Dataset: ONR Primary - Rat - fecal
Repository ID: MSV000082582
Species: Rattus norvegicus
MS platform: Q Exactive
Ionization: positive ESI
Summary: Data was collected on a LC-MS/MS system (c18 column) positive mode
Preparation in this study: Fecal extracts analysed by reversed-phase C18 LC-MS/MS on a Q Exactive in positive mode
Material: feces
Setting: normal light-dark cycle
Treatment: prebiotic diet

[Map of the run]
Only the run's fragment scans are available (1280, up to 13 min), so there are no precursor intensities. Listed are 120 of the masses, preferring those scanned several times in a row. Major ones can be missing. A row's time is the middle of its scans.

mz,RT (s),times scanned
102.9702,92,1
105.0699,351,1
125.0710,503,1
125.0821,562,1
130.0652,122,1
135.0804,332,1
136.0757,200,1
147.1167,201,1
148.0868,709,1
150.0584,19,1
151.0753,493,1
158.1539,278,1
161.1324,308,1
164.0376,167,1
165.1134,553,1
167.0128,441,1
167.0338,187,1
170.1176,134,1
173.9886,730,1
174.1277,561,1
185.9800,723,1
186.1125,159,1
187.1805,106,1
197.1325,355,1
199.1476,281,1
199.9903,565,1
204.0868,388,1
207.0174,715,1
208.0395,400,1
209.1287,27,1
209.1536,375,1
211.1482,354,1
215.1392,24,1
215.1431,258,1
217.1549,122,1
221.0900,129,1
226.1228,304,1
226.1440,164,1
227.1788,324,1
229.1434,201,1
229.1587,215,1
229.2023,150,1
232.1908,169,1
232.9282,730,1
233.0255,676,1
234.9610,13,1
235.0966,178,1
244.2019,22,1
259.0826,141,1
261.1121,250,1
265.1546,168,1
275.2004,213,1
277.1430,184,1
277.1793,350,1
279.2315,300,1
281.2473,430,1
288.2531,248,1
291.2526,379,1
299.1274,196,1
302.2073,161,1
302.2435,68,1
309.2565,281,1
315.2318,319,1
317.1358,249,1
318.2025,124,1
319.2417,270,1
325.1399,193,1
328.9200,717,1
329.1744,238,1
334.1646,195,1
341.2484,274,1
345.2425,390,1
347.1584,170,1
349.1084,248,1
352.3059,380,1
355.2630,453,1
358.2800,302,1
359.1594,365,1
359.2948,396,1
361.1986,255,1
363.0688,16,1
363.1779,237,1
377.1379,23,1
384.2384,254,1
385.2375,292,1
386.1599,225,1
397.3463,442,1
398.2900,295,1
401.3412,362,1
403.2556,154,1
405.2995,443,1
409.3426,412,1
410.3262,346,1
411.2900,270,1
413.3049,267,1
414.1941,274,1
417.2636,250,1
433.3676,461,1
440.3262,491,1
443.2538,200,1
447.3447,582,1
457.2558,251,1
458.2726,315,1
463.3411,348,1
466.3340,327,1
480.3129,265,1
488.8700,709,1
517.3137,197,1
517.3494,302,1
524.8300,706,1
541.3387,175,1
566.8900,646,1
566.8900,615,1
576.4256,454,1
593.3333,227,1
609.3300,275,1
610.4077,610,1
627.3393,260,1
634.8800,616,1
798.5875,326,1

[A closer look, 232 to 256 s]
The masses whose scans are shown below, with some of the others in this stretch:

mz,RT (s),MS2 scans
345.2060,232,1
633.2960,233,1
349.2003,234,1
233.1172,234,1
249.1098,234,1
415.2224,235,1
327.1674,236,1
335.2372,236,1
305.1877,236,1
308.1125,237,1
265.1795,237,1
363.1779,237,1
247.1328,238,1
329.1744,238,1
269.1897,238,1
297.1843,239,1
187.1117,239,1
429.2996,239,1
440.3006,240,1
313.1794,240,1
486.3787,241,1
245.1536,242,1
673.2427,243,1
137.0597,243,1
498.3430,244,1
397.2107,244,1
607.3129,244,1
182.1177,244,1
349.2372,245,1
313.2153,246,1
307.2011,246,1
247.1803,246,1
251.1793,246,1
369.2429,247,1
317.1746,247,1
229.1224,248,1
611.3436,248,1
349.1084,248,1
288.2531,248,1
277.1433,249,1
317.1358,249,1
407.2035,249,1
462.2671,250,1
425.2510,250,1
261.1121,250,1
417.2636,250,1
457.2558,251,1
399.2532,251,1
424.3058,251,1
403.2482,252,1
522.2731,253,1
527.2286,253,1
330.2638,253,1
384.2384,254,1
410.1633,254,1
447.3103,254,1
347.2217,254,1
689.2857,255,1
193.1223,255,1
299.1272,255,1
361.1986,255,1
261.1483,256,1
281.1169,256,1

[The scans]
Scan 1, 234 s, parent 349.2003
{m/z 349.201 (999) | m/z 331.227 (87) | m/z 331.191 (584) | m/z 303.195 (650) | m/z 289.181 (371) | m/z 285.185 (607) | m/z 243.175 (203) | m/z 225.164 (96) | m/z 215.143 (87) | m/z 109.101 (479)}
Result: C20H29O5+; most likely C20H28O5 as [M+H]+. No structure assigned.
Peaks: 349.201 precursor | 331.191 C20H27O4+ loss of H2O | 303.195 C19H27O3+ loss of CH2O2 | 289.181 C18H25O3+ loss of C2H4O2 | 285.185 C19H25O2+ loss of CH2O2 + H2O | 243.175 C17H23O+ | 225.164 C17H21+ | 215.143 C15H19O+ | 109.101 C8H13+

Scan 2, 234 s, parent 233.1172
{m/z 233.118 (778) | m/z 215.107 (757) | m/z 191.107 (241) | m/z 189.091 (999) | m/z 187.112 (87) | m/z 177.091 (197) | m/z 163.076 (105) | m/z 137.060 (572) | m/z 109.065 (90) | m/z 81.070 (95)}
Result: Ion formula C14H17O3+; adduct and structure open.
Peaks: 233.118 precursor | 215.107 C14H15O2+ loss of H2O | 191.107 C12H15O2+ loss of C2H2O | 189.091 C12H13O2+ loss of C2H4O | 187.112 C13H15O+ loss of CH2O2 | 177.091 C11H13O2+ loss of C3H4O | 163.076 C10H11O2+ loss of C4H6O | 137.060 C8H9O2+ loss of C6H8O | 109.065 C7H9O+ | 81.070 C6H9+

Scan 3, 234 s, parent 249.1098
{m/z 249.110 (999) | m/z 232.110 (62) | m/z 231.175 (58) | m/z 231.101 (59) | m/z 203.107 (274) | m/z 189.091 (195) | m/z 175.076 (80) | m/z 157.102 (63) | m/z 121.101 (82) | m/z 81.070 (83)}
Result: Ion formula probably C12H18NaO4+.
Peaks: 249.110 precursor | 189.091 C12H13O2+ | 175.076 C11H11O2+ | 157.102 C12H13+ | 121.101 C9H13+ | 81.070 C6H9+

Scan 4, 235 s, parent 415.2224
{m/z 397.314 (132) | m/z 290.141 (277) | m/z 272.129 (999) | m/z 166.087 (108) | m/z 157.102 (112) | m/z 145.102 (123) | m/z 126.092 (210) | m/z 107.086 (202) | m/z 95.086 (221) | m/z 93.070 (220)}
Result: Ion formula probably C23H31N2O5+. This scan alone may not settle the call.
Peaks: 272.129 C16H18NO3+ | 166.087 C9H12NO2+ | 157.102 C12H13+ | 145.102 C11H13+ | 126.092 C7H12NO+ | 107.086 C8H11+ | 95.086 C7H11+ | 93.070 C7H9+

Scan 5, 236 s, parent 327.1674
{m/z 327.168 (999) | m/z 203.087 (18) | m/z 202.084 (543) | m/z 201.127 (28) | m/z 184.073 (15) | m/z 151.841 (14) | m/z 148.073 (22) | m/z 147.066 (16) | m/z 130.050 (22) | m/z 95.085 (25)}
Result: Ion formula probably C17H24N2NaO3+.
Peaks: 327.168 precursor | 202.084 C10H13NNaO2+ | 201.127 C14H17O+ | 148.073 C7H11NNaO+ | 130.050 C5H8NO3+ | 95.085 C7H11+

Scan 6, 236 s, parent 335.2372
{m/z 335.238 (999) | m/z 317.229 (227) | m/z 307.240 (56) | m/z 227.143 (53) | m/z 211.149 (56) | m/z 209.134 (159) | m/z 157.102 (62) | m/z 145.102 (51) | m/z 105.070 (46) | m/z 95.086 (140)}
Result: Ion formula C24H31O+; adduct and structure open. This scan alone may not settle the call.
Peaks: 335.238 precursor | 227.143 C16H19O+ | 211.149 C16H19+ | 157.102 C12H13+ | 145.102 C11H13+ | 105.070 C8H9+ | 95.086 C7H11+
Ranked candidates for C24H34O3 [M+H-2H2O]+: 3-Oxo-5beta-chola-7,11-dien-24-oic Acid, CC(CCC(=O)O)C1CCC2C3=CCC4CC(=O)CCC4(C)C3C=CC21C: 0.06 | CC12CCC(O)CC1=CC(O)C1C2CCC2(C)C(C3=CCCC3)C(=O)CC12: 0.05 | something else: 0.89

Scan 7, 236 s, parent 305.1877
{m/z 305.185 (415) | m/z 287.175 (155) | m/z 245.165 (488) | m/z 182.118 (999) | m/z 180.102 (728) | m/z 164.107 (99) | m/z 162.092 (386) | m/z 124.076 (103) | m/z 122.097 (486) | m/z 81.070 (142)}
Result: Small ions: 164.107 C10H14NO+, 124.076 C7H10NO+, 122.097 C8H12N+, 81.070 C6H9+. Formula: undetermined. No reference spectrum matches.

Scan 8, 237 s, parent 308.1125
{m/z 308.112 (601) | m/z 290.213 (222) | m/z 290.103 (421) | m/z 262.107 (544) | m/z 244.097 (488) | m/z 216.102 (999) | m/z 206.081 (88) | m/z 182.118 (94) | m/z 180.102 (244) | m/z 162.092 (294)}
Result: C15H18NO6+; most likely C15H17NO6 as [M+H]+. No structure assigned.
Peaks: 308.112 precursor | 290.103 C15H16NO5+ loss of H2O | 262.107 C14H16NO4+ loss of CH2O2 | 244.097 C14H14NO3+ loss of CH2O2 + H2O | 216.102 C13H14NO2+ loss of C2H4O4 | 206.081 C11H12NO3+ | 180.102 C10H14NO2+ | 162.092 C10H12NO+

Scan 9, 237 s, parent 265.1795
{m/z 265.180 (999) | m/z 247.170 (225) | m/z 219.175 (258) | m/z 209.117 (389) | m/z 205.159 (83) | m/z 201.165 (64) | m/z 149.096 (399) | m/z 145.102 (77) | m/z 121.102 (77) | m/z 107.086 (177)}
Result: Ion formula C16H25O3+; adduct and structure open.
Peaks: 265.180 precursor | 247.170 C16H23O2+ loss of H2O | 219.175 C15H23O+ loss of CH2O2 | 209.117 C12H17O3+ loss of C4H8 | 205.159 C14H21O+ loss of C2H4O2 | 201.165 C15H21+ loss of CH2O2 + H2O | 149.096 C10H13O+ | 145.102 C11H13+ | 121.102 C9H13+ | 107.086 C8H11+

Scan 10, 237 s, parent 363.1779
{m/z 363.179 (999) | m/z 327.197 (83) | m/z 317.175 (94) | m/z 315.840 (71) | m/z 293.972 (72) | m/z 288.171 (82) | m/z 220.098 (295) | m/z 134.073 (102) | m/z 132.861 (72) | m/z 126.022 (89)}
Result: Ion formula probably C18H28NaO6+. Another ion of the same compound would help confirm this.

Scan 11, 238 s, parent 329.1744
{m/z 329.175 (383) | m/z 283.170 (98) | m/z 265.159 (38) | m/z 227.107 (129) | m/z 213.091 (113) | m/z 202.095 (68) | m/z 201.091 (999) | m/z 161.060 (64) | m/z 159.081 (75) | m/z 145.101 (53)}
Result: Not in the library, but it fragments like 1,4a-dimethyl-9-oxo-7-propan-2-yl-3,4,10,10a-tetrahydro-2H-phenanthrene-1-carboxylic acid (CC(C)c1ccc2c(c1)C(=O)CC1C(C)(C(=O)O)CCCC21C) offset by +13.9793 = +O -H2. (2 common, 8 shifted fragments) Likely C20H24O4, observed as [M+H]+. Most simply CH2 oxidized to a carbonyl, position undetermined. The scaffold is a hypothesis.
Peaks: 329.175 precursor | 283.170 C19H23O2+ loss of CH2O2 | 265.159 C19H21O+ loss of CH2O2 + H2O | 227.107 C15H15O2+ | 213.091 C14H13O2+ | 201.091 C13H13O2+ | 161.060 C10H9O2+

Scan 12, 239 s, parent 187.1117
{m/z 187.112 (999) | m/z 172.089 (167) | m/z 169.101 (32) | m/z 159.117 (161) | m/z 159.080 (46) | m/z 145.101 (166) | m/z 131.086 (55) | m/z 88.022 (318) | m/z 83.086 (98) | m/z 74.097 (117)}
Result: Ion formula probably C13H15O+.
Peaks: 187.112 precursor | 172.089 C12H12O+• | 169.101 C13H13+ loss of H2O | 159.117 C12H15+ loss of CO | 159.080 C11H11O+ loss of C2H4 | 145.101 C11H13+ loss of C2H2O | 131.086 C10H11+ loss of C3H4O | 83.086 C6H11+

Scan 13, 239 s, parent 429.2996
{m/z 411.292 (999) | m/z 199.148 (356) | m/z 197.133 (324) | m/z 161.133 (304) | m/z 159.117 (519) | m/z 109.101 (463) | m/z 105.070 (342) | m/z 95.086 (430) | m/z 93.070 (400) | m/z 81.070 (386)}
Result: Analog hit: Gitoxigenin | CC12CCC(O)CC1CCC1C2CCC2(C)C(C3=CC(=O)OC3)C(O)CC12O | [M+H-H2O]+ | delta +56.0626 | +C4H8. 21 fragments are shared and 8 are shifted. Ion formula C27H41O4+. The scaffold is a hypothesis.
Peaks: 411.292 C27H39O3+ loss of H2O | 199.148 C15H19+ | 197.133 C15H17+ | 161.133 C12H17+ | 159.117 C12H15+ | 109.101 C8H13+ | 105.070 C8H9+ | 95.086 C7H11+ | 93.070 C7H9+ | 81.070 C6H9+

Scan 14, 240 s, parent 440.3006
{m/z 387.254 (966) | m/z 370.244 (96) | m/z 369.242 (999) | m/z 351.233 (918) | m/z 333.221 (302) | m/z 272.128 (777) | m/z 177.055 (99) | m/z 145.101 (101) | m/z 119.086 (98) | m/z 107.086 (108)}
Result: C24H42NO6+; most likely C24H38O6 as [M+NH4]+. No structure assigned.
Peaks: 387.254 C24H35O4+ loss of 2 H2O + NH3 | 369.242 C24H33O3+ | 351.233 C24H31O2+ | 177.055 C10H9O3+ | 145.101 C11H13+ | 119.086 C9H11+ | 107.086 C8H11+
Ranked candidates for C24H38O6 [M+NH4]+: CC(CCC(=O)O)C1CCC2C3C(=O)C(O)C4CC(O)CCC4(C)C3CC(O)C12C: 0.15 | CC(CCC(=O)O)C1CCC2C3C(O)CC4CC(O)CCC4(C)C3C(=O)C(O)C12C: 0.09 | something else: 0.76

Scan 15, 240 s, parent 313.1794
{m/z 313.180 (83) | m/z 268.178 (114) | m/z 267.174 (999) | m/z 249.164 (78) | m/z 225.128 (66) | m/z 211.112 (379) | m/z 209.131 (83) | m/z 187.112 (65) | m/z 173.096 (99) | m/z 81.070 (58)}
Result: Ion formula C20H25O3+; adduct and structure open.
Peaks: 313.180 precursor | 267.174 C19H23O+ loss of CH2O2 | 249.164 C19H21+ loss of CH2O2 + H2O | 225.128 C16H17O+ loss of C4H8O2 | 211.112 C15H15O+ | 187.112 C13H15O+ | 173.096 C12H13O+ | 81.070 C6H9+

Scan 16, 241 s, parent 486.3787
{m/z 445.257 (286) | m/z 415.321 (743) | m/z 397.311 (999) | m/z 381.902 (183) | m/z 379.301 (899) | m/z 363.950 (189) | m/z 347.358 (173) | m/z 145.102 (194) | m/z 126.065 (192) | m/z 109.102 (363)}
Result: C27H52NO6+; most likely C27H48O6 as [M+NH4]+. No structure assigned. Class: Steroids and steroid derivatives.
Peaks: 415.321 C27H43O3+ | 397.311 C27H41O2+ | 145.102 C11H13+ | 109.102 C8H13+
Ranked candidates for C27H48O6 [M+NH4]+: 5alpha-cholestane-3beta,4beta,6beta,8,15beta,24-hexaol, CC(C)C(O)CCC(C)C1CC(O)C2C1(C)CCC1C3(C)CCC(O)C(O)C3C(O)CC12O: 0.05 | 5beta-Dermophol, CC(CCCC(O)(CO)CO)C1CCC2C3C(O)CC4CC(O)CCC4(C)C3CC(O)C12C: 0.04 | CC(C)C(O)CCC(C)C1CC(O)C2C1(C)CCC1C2(O)CC(O)C2(O)CC(O)CCC12C: 0.04 | 5alpha-cholestan-3beta,6alpha,8,15beta,16beta,26-hexol, CC(CO)CCCC(C)C1C(O)C(O)C2C1(C)CCC1C3(C)CCC(O)CC3C(O)CC12O: 0.03 | something else: 0.84

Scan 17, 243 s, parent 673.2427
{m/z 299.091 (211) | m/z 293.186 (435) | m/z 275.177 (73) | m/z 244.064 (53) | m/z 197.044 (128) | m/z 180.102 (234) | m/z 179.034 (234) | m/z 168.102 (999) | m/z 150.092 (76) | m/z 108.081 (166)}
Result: Small ions: 150.092 C9H12NO+, 108.081 C7H10N+. Tentative formulas, best first: C33H41N2O11S+ 0.23. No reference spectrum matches.

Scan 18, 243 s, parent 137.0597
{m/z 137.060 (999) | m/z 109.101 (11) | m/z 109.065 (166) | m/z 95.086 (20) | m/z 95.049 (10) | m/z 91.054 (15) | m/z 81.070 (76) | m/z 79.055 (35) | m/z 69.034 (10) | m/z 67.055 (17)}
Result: Ion formula C8H9O2+; adduct and structure open.
Peaks: 137.060 precursor | 109.065 C7H9O+ loss of CO | 95.049 C6H7O+ loss of C2H2O | 91.054 C7H7+ loss of CH2O2 | 81.070 C6H9+ loss of C2O2 | 79.055 C6H7+ loss of C2H2O2 | 69.034 C4H5O+ loss of C4H4O | 67.055 C5H7+ loss of C3H2O2

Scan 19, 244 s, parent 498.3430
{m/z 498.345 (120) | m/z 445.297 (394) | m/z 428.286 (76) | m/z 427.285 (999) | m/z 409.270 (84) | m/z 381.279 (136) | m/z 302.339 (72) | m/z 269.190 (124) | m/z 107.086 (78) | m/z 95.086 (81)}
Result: Ion formula probably C27H48NO7+. This scan alone may not settle the call.
Peaks: 498.345 precursor | 445.297 C27H41O5+ loss of 2 H2O + NH3 | 427.285 C27H39O4+ | 381.279 C26H37O2+ | 269.190 C19H25O+ | 107.086 C8H11+ | 95.086 C7H11+

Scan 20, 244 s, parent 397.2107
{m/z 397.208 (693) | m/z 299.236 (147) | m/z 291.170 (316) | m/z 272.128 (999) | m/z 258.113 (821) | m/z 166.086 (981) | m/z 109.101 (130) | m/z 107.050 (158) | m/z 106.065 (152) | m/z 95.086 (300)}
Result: Small ions: 109.101 C8H13+, 107.050 C7H7O+, 106.065 C7H8N+, 95.086 C7H11+. Formula: undetermined. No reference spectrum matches.

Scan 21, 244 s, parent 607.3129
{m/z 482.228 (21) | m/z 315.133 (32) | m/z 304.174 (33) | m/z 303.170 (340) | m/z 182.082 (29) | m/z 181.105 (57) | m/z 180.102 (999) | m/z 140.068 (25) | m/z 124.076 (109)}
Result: Ion formula probably C33H43N4O7+. Class: Tetrapyrroles and derivatives.
Peaks: 303.170 C17H23N2O3+ | 180.102 C10H14NO2+ | 124.076 C7H10NO+

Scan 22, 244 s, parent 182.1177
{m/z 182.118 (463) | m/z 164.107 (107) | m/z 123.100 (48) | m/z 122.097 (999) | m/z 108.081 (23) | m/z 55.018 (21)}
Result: Ion formula C10H16NO2+; adduct and structure open.
Peaks: 182.118 precursor | 164.107 C10H14NO+ loss of H2O | 122.097 C8H12N+ loss of C2H4O2

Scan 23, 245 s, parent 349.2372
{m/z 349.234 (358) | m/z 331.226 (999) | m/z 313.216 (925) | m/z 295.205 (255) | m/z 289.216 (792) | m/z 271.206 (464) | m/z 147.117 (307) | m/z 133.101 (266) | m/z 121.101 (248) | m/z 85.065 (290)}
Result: C21H33O4+; most likely C21H32O4 as [M+H]+. No structure assigned. Class: Steroids and steroid derivatives.
Peaks: 349.234 precursor | 331.226 C21H31O3+ loss of H2O | 313.216 C21H29O2+ loss of 2 H2O | 295.205 C21H27O+ loss of 3 H2O | 289.216 C19H29O2+ loss of C2H4O2 | 271.206 C19H27O+ loss of C2H6O3 | 147.117 C11H15+ | 133.101 C10H13+ | 121.101 C9H13+ | 85.065 C5H9O+
Ranked candidates for C21H32O4 [M+H]+: CC(=O)C1(O)CCC2C3CCC4CC(O)CCC4(C)C3C(=O)CC21C: 0.35 | CC(=O)C1CCC2C3CCC4CC(O)C(O)CC4(C)C3C(=O)CC12C: 0.09 | Alfadolone, CC12CC(=O)C3C(CCC4CC(O)CCC43C)C1CCC2C(=O)CO: 0.08 | CC(=O)C1CCC2C3CCC4CC(=O)C(O)(O)CC4(C)C3CCC12C: 0.04 | CC(=O)C1CCC2C3CCC4CC5(O)CCC4(C)C3(O5)C(O)CC12C: 0.03 | something else: 0.41

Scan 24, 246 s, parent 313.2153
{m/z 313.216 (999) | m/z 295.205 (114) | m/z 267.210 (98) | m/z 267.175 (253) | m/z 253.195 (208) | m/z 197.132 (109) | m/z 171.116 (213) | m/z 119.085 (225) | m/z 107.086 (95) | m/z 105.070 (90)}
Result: Comes out with scan 23, and the two masses fit one molecule, C21H32O4, as [M+H]+ there and [M+H-2H2O]+ here. That would make the ion C21H29O2+.
Peaks: 313.216 precursor | 295.205 C21H27O+ loss of H2O | 267.210 C20H27+ loss of CH2O2 | 267.175 C19H23O+ loss of C2H6O | 253.195 C19H25+ loss of C2H4O2 | 197.132 C15H17+ | 171.116 C13H15+ | 119.085 C9H11+ | 107.086 C8H11+ | 105.070 C8H9+

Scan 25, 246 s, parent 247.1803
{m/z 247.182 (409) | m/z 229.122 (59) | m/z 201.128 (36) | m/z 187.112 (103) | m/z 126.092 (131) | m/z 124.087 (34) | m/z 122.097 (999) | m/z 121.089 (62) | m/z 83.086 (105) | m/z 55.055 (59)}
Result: Ion formula C15H23N2O+; adduct and structure open.
Peaks: 247.182 precursor | 187.112 C13H15O+ loss of C2H8N2 | 126.092 C7H12NO+ | 122.097 C8H12N+ | 83.086 C6H11+ | 55.055 C4H7+

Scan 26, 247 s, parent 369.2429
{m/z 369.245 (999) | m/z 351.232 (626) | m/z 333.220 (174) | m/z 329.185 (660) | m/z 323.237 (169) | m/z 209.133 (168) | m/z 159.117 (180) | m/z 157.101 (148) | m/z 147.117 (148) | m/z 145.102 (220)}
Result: Precursor loses H2O to 351.232, CH2O2 to 323.237. Small ions: 159.117 C12H15+, 157.101 C12H13+, 147.117 C11H15+, 145.102 C11H13+. Formula: undetermined. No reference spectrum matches.

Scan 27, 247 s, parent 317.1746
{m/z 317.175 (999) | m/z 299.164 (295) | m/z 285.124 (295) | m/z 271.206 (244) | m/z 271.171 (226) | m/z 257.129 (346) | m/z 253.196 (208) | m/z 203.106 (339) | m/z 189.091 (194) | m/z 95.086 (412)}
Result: C19H25O4+; most likely C19H24O4 as [M+H]+. No structure assigned.
Peaks: 317.175 precursor | 299.164 C19H23O3+ loss of H2O | 271.171 C18H23O2+ loss of CH2O2 | 203.106 C13H15O2+ | 189.091 C12H13O2+ | 95.086 C7H11+
Ranked candidates for C19H24O4 [M+H]+: gibberellin A9, C=C1CC23CC1CCC2C12CCCC(C)(C(=O)O1)C2C3C(=O)O: 0.18 | CC1(C(=O)O)CCCC2(C)C3C=CC(=CC(=O)O)C=C3CCC12: 0.14 | something else: 0.68

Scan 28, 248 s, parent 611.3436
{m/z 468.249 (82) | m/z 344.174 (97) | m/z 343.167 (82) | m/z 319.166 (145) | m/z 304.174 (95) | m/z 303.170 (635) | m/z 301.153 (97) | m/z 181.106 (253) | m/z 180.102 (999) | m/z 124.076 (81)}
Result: C33H47N4O7+; most likely C33H46N4O7 as [M+H]+. No structure assigned.
Peaks: 468.249 C26H34N3O5+ | 319.166 C17H23N2O4+ | 303.170 C17H23N2O3+ | 180.102 C10H14NO2+ | 124.076 C7H10NO+

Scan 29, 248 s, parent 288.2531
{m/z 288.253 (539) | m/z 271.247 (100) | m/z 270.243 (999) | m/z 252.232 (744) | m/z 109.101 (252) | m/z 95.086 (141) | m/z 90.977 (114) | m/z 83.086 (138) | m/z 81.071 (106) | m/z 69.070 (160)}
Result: Tentatively the lipid SPB 16:1;O3 (C16H33NO3, [M+H]+).
Peaks: 288.253 precursor | 270.243 C16H32NO2+ loss of H2O | 252.232 C16H30NO+ loss of 2 H2O | 109.101 C8H13+ | 95.086 C7H11+ | 83.086 C6H11+ | 81.071 C6H9+ | 69.070 C5H9+

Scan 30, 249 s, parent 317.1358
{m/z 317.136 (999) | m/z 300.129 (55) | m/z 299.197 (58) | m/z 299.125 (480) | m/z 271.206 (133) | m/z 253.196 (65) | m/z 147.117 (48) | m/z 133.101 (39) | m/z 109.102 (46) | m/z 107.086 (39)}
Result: C16H22NaO5+; most likely C16H22O5 as [M+Na]+. No structure assigned.
Peaks: 317.136 precursor | 299.125 C16H20NaO4+ loss of H2O | 147.117 C11H15+ | 133.101 C10H13+ | 109.102 C8H13+ | 107.086 C8H11+

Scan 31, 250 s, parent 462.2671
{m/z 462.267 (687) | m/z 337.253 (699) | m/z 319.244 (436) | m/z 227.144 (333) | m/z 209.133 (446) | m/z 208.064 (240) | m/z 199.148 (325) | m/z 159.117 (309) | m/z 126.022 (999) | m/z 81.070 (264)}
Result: Ion formula probably C26H40NO4S+.
Peaks: 462.267 precursor | 337.253 C24H33O+ | 319.244 C24H31+ | 227.144 C16H19O+ | 209.133 C16H17+ | 208.064 C7H14NO4S+ | 199.148 C15H19+ | 159.117 C12H15+ | 126.022 C2H8NO3S+ | 81.070 C6H9+

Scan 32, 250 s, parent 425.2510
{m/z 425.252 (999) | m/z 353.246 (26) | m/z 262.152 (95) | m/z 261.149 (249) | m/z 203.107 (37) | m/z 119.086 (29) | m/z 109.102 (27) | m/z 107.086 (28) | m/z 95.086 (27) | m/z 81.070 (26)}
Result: Small ions: 119.086 C9H11+, 109.102 C8H13+, 107.086 C8H11+, 95.086 C7H11+, 81.070 C6H9+. Formula: undetermined. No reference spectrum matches.

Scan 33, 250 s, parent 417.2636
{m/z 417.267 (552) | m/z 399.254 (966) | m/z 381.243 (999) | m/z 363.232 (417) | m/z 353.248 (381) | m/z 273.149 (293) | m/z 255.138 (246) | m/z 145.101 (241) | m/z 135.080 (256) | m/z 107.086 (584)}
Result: Precursor loses H2O to 399.254, 2 H2O to 381.243, 3 H2O to 363.232, CH2O2 + H2O to 353.248. Tentative formulas, best first: C25H37O5+ 0.96. Under C25H37O5+: assigned ions: 399.254 C25H35O4+, 381.243 C25H33O3+, 363.232 C25H31O2+, 353.248 C24H33O2+, 273.149 C17H21O3+, 255.138 C17H19O2+, 145.101 C11H13+, 135.080 C9H11O+, 107.086 C8H11+. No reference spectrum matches. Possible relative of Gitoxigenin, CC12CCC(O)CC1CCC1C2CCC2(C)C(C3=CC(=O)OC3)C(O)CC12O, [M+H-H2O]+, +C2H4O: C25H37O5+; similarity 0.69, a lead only.

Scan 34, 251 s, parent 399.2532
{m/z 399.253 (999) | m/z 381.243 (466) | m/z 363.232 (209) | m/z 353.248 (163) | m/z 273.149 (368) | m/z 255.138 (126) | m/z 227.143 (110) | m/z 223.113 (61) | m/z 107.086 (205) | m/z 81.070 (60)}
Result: Ion formula C25H35O4+; adduct and structure open.
Peaks: 399.253 precursor | 381.243 C25H33O3+ loss of H2O | 363.232 C25H31O2+ loss of 2 H2O | 353.248 C24H33O2+ loss of CH2O2 | 273.149 C17H21O3+ | 255.138 C17H19O2+ | 227.143 C16H19O+ | 223.113 C16H15O+ | 107.086 C8H11+ | 81.070 C6H9+

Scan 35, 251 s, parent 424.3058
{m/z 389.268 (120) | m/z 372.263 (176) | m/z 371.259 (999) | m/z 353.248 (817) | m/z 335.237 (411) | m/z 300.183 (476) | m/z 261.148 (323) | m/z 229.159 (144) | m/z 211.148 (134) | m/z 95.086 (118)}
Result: C24H42NO5+; most likely C24H38O5 as [M+NH4]+. No structure assigned.
Peaks: 389.268 C24H37O4+ loss of H2O + NH3 | 371.259 C24H35O3+ loss of 2 H2O + NH3 | 353.248 C24H33O2+ | 335.237 C24H31O+ | 229.159 C16H21O+ | 211.148 C16H19+ | 95.086 C7H11+
Ranked candidates for C24H38O5 [M+NH4]+: 3-alpha-7-beta-12-keto, CC(CCC(=O)O)C1CCC2C3C(O)CC4CC(O)CCC4(C)C3CC(=O)C12C: 0.26 | 7-Ketodeoxycholic acid, CC(CCC(=O)O)C1CCC2C3C(=O)CC4CC(O)CCC4(C)C3CC(O)C12C: 0.13 | 3beta,7alpha,12alpha-Trihydroxychol-5-en-24-oic Acid, CC(CCC(=O)O)C1CCC2C3C(O)C=C4CC(O)CCC4(C)C3CC(O)C12C: 0.08 | 3-Dehydrocholic acid, CC(CCC(=O)O)C1CCC2C3C(O)CC4CC(=O)CCC4(C)C3CC(O)C12C: 0.04 | something else: 0.49

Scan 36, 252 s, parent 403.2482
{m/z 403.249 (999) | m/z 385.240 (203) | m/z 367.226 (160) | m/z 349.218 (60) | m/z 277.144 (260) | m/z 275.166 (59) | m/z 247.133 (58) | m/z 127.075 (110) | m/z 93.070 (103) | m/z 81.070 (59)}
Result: Ion formula C24H35O5+; adduct and structure open. Class: Steroids and steroid derivatives.
Peaks: 403.249 precursor | 385.240 C24H33O4+ loss of H2O | 367.226 C24H31O3+ loss of 2 H2O | 277.144 C16H21O4+ | 247.133 C15H19O3+ | 127.075 C7H11O2+ | 93.070 C7H9+ | 81.070 C6H9+

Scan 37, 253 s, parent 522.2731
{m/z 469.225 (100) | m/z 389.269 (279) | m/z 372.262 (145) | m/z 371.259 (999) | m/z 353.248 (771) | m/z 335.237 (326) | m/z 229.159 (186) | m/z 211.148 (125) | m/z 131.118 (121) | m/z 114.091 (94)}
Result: Ion formula C24H44NO9S+; adduct and structure open.

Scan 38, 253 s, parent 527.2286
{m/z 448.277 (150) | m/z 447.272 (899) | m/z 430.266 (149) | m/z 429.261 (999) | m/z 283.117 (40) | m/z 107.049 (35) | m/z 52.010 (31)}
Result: C24H40NaO9S+; most likely C24H40O9S as [M+Na]+. No structure assigned.
Peaks: 447.272 C24H40NaO6+ loss of SO3 | 429.261 C24H38NaO5+ loss of H2O4S | 283.117 C14H19O6+

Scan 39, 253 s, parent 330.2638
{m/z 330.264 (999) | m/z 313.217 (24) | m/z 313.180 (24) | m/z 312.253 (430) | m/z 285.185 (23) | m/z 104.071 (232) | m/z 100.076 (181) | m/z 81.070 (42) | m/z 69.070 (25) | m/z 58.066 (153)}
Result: Ion formula C18H36NO4+; adduct and structure open.
Peaks: 330.264 precursor | 312.253 C18H34NO3+ loss of H2O | 104.071 C4H10NO2+ | 100.076 C5H10NO+ | 81.070 C6H9+ | 69.070 C5H9+ | 58.066 C3H8N+
Ranked candidates for C18H35NO4 [M+H]+: C[N+](C)(CCCCCCCCCCCCCC(=O)O)CC(=O)[O-] (in silico): 0.12 | something else: 0.88

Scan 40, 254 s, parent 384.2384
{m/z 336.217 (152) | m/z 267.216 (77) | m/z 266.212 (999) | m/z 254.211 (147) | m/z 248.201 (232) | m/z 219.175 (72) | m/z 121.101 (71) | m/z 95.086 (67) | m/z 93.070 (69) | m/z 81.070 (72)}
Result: Ion formula probably C20H34NO6+.
Peaks: 336.217 C19H30NO4+ loss of CH4O2 | 266.212 C16H28NO2+ | 254.211 C15H28NO2+ | 248.201 C16H26NO+ | 219.175 C15H23O+ | 121.101 C9H13+ | 95.086 C7H11+ | 93.070 C7H9+ | 81.070 C6H9+

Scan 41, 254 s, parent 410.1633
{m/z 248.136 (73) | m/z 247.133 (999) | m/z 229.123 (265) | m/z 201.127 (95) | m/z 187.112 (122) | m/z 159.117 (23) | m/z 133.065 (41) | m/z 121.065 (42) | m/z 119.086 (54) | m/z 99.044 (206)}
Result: Ion formula C20H28NO6S+; adduct and structure open.
Peaks: 247.133 C15H19O3+ | 229.123 C15H17O2+ | 201.127 C14H17O+ | 187.112 C13H15O+ | 133.065 C9H9O+ | 121.065 C8H9O+ | 119.086 C9H11+ | 99.044 C5H7O2+

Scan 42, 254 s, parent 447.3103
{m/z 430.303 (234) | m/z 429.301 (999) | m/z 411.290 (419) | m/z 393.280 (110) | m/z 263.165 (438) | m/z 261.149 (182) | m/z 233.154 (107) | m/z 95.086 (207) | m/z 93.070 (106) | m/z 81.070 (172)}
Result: Ion formula C27H43O5+; adduct and structure open.
Peaks: 429.301 C27H41O4+ loss of H2O | 411.290 C27H39O3+ loss of 2 H2O | 393.280 C27H37O2+ loss of 3 H2O | 263.165 C16H23O3+ | 261.149 C16H21O3+ | 233.154 C15H21O2+ | 95.086 C7H11+ | 93.070 C7H9+ | 81.070 C6H9+

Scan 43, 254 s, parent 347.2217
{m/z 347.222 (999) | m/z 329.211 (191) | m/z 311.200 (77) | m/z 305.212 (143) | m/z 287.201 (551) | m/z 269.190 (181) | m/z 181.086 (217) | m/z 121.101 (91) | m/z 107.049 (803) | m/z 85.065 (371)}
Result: C21H31O4+; most likely C21H30O4 as [M+H]+. No structure assigned.
Peaks: 347.222 precursor | 329.211 C21H29O3+ loss of H2O | 311.200 C21H27O2+ loss of 2 H2O | 305.212 C19H29O3+ loss of C2H2O | 287.201 C19H27O2+ loss of C2H4O2 | 269.190 C19H25O+ loss of C2H6O3 | 181.086 C10H13O3+ | 121.101 C9H13+ | 107.049 C7H7O+ | 85.065 C5H9O+

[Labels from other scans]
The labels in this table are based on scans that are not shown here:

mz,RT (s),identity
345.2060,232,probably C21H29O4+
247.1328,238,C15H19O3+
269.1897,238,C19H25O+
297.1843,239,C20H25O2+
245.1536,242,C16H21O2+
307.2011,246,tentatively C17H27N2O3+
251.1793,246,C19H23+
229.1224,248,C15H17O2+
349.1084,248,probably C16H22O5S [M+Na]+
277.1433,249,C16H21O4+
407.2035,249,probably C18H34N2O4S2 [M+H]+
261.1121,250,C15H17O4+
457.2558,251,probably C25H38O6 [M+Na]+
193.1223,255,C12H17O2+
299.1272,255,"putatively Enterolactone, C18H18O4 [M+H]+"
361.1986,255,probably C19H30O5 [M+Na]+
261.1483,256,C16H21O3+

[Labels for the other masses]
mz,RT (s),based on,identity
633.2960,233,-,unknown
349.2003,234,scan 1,probably C20H28O5 [M+H]+
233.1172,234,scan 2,C14H17O3+
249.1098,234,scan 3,tentatively C12H18NaO4+
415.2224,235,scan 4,tentatively C23H31N2O5+
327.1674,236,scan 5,tentatively C17H24N2NaO3+
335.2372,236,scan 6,probably C24H31O+
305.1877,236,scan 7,unknown
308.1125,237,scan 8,probably C15H17NO6 [M+H]+
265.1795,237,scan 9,C16H25O3+
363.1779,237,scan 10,tentatively C18H28NaO6+
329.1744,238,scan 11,probably C20H24O4 [M+H]+
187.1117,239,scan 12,tentatively C13H15O+
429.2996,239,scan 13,C27H41O4+
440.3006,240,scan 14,probably C24H38O6 [M+NH4]+
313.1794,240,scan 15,C20H25O3+
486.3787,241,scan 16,probably C27H48O6 [M+NH4]+
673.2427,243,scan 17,unknown
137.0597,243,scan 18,C8H9O2+
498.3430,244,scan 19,tentatively C27H48NO7+
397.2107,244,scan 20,unknown
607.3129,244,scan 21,tentatively C33H43N4O7+
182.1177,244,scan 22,C10H16NO2+
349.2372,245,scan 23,probably C21H32O4 [M+H]+
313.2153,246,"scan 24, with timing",probably [M+H-2H2O]+ of the molecule that gives 349.2372 (C21H32O4)
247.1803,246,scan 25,C15H23N2O+
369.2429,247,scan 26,unknown
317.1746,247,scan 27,probably C19H24O4 [M+H]+
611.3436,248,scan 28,probably C33H46N4O7 [M+H]+
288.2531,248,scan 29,"tentatively SPB 16:1;O3, C16H33NO3 [M+H]+"
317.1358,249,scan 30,probably C16H22O5 [M+Na]+
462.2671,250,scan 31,tentatively C26H40NO4S+
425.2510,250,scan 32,unknown
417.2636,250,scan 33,unknown
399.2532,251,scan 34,C25H35O4+
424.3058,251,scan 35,probably C24H38O5 [M+NH4]+
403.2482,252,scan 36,C24H35O5+
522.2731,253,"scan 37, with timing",probably [M+NH4]+ of the molecule that gives 527.2286 (C24H40O9S)
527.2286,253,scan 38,probably C24H40O9S [M+Na]+
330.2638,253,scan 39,C18H36NO4+
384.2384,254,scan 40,tentatively C20H34NO6+
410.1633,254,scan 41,C20H28NO6S+
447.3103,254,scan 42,C27H43O5+
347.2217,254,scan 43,probably C21H30O4 [M+H]+
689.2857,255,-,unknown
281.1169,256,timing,probably [M+H-H2O]+ of the molecule that gives 299.1272 (putatively Enterolactone)

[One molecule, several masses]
- At 245 s, 2 masses probably come from one molecule, C21H32O4: 349.2372 [M+H]+ and 313.2153 [M+H-2H2O]+.
- At 253 s, 2 masses probably come from one molecule, C24H40O9S: 527.2286 [M+Na]+ and 522.2731 [M+NH4]+.
- At 255 s, 2 masses probably come from one molecule, putatively Enterolactone (C18H18O4): 299.1272 [M+H]+ and 281.1169 [M+H-H2O]+.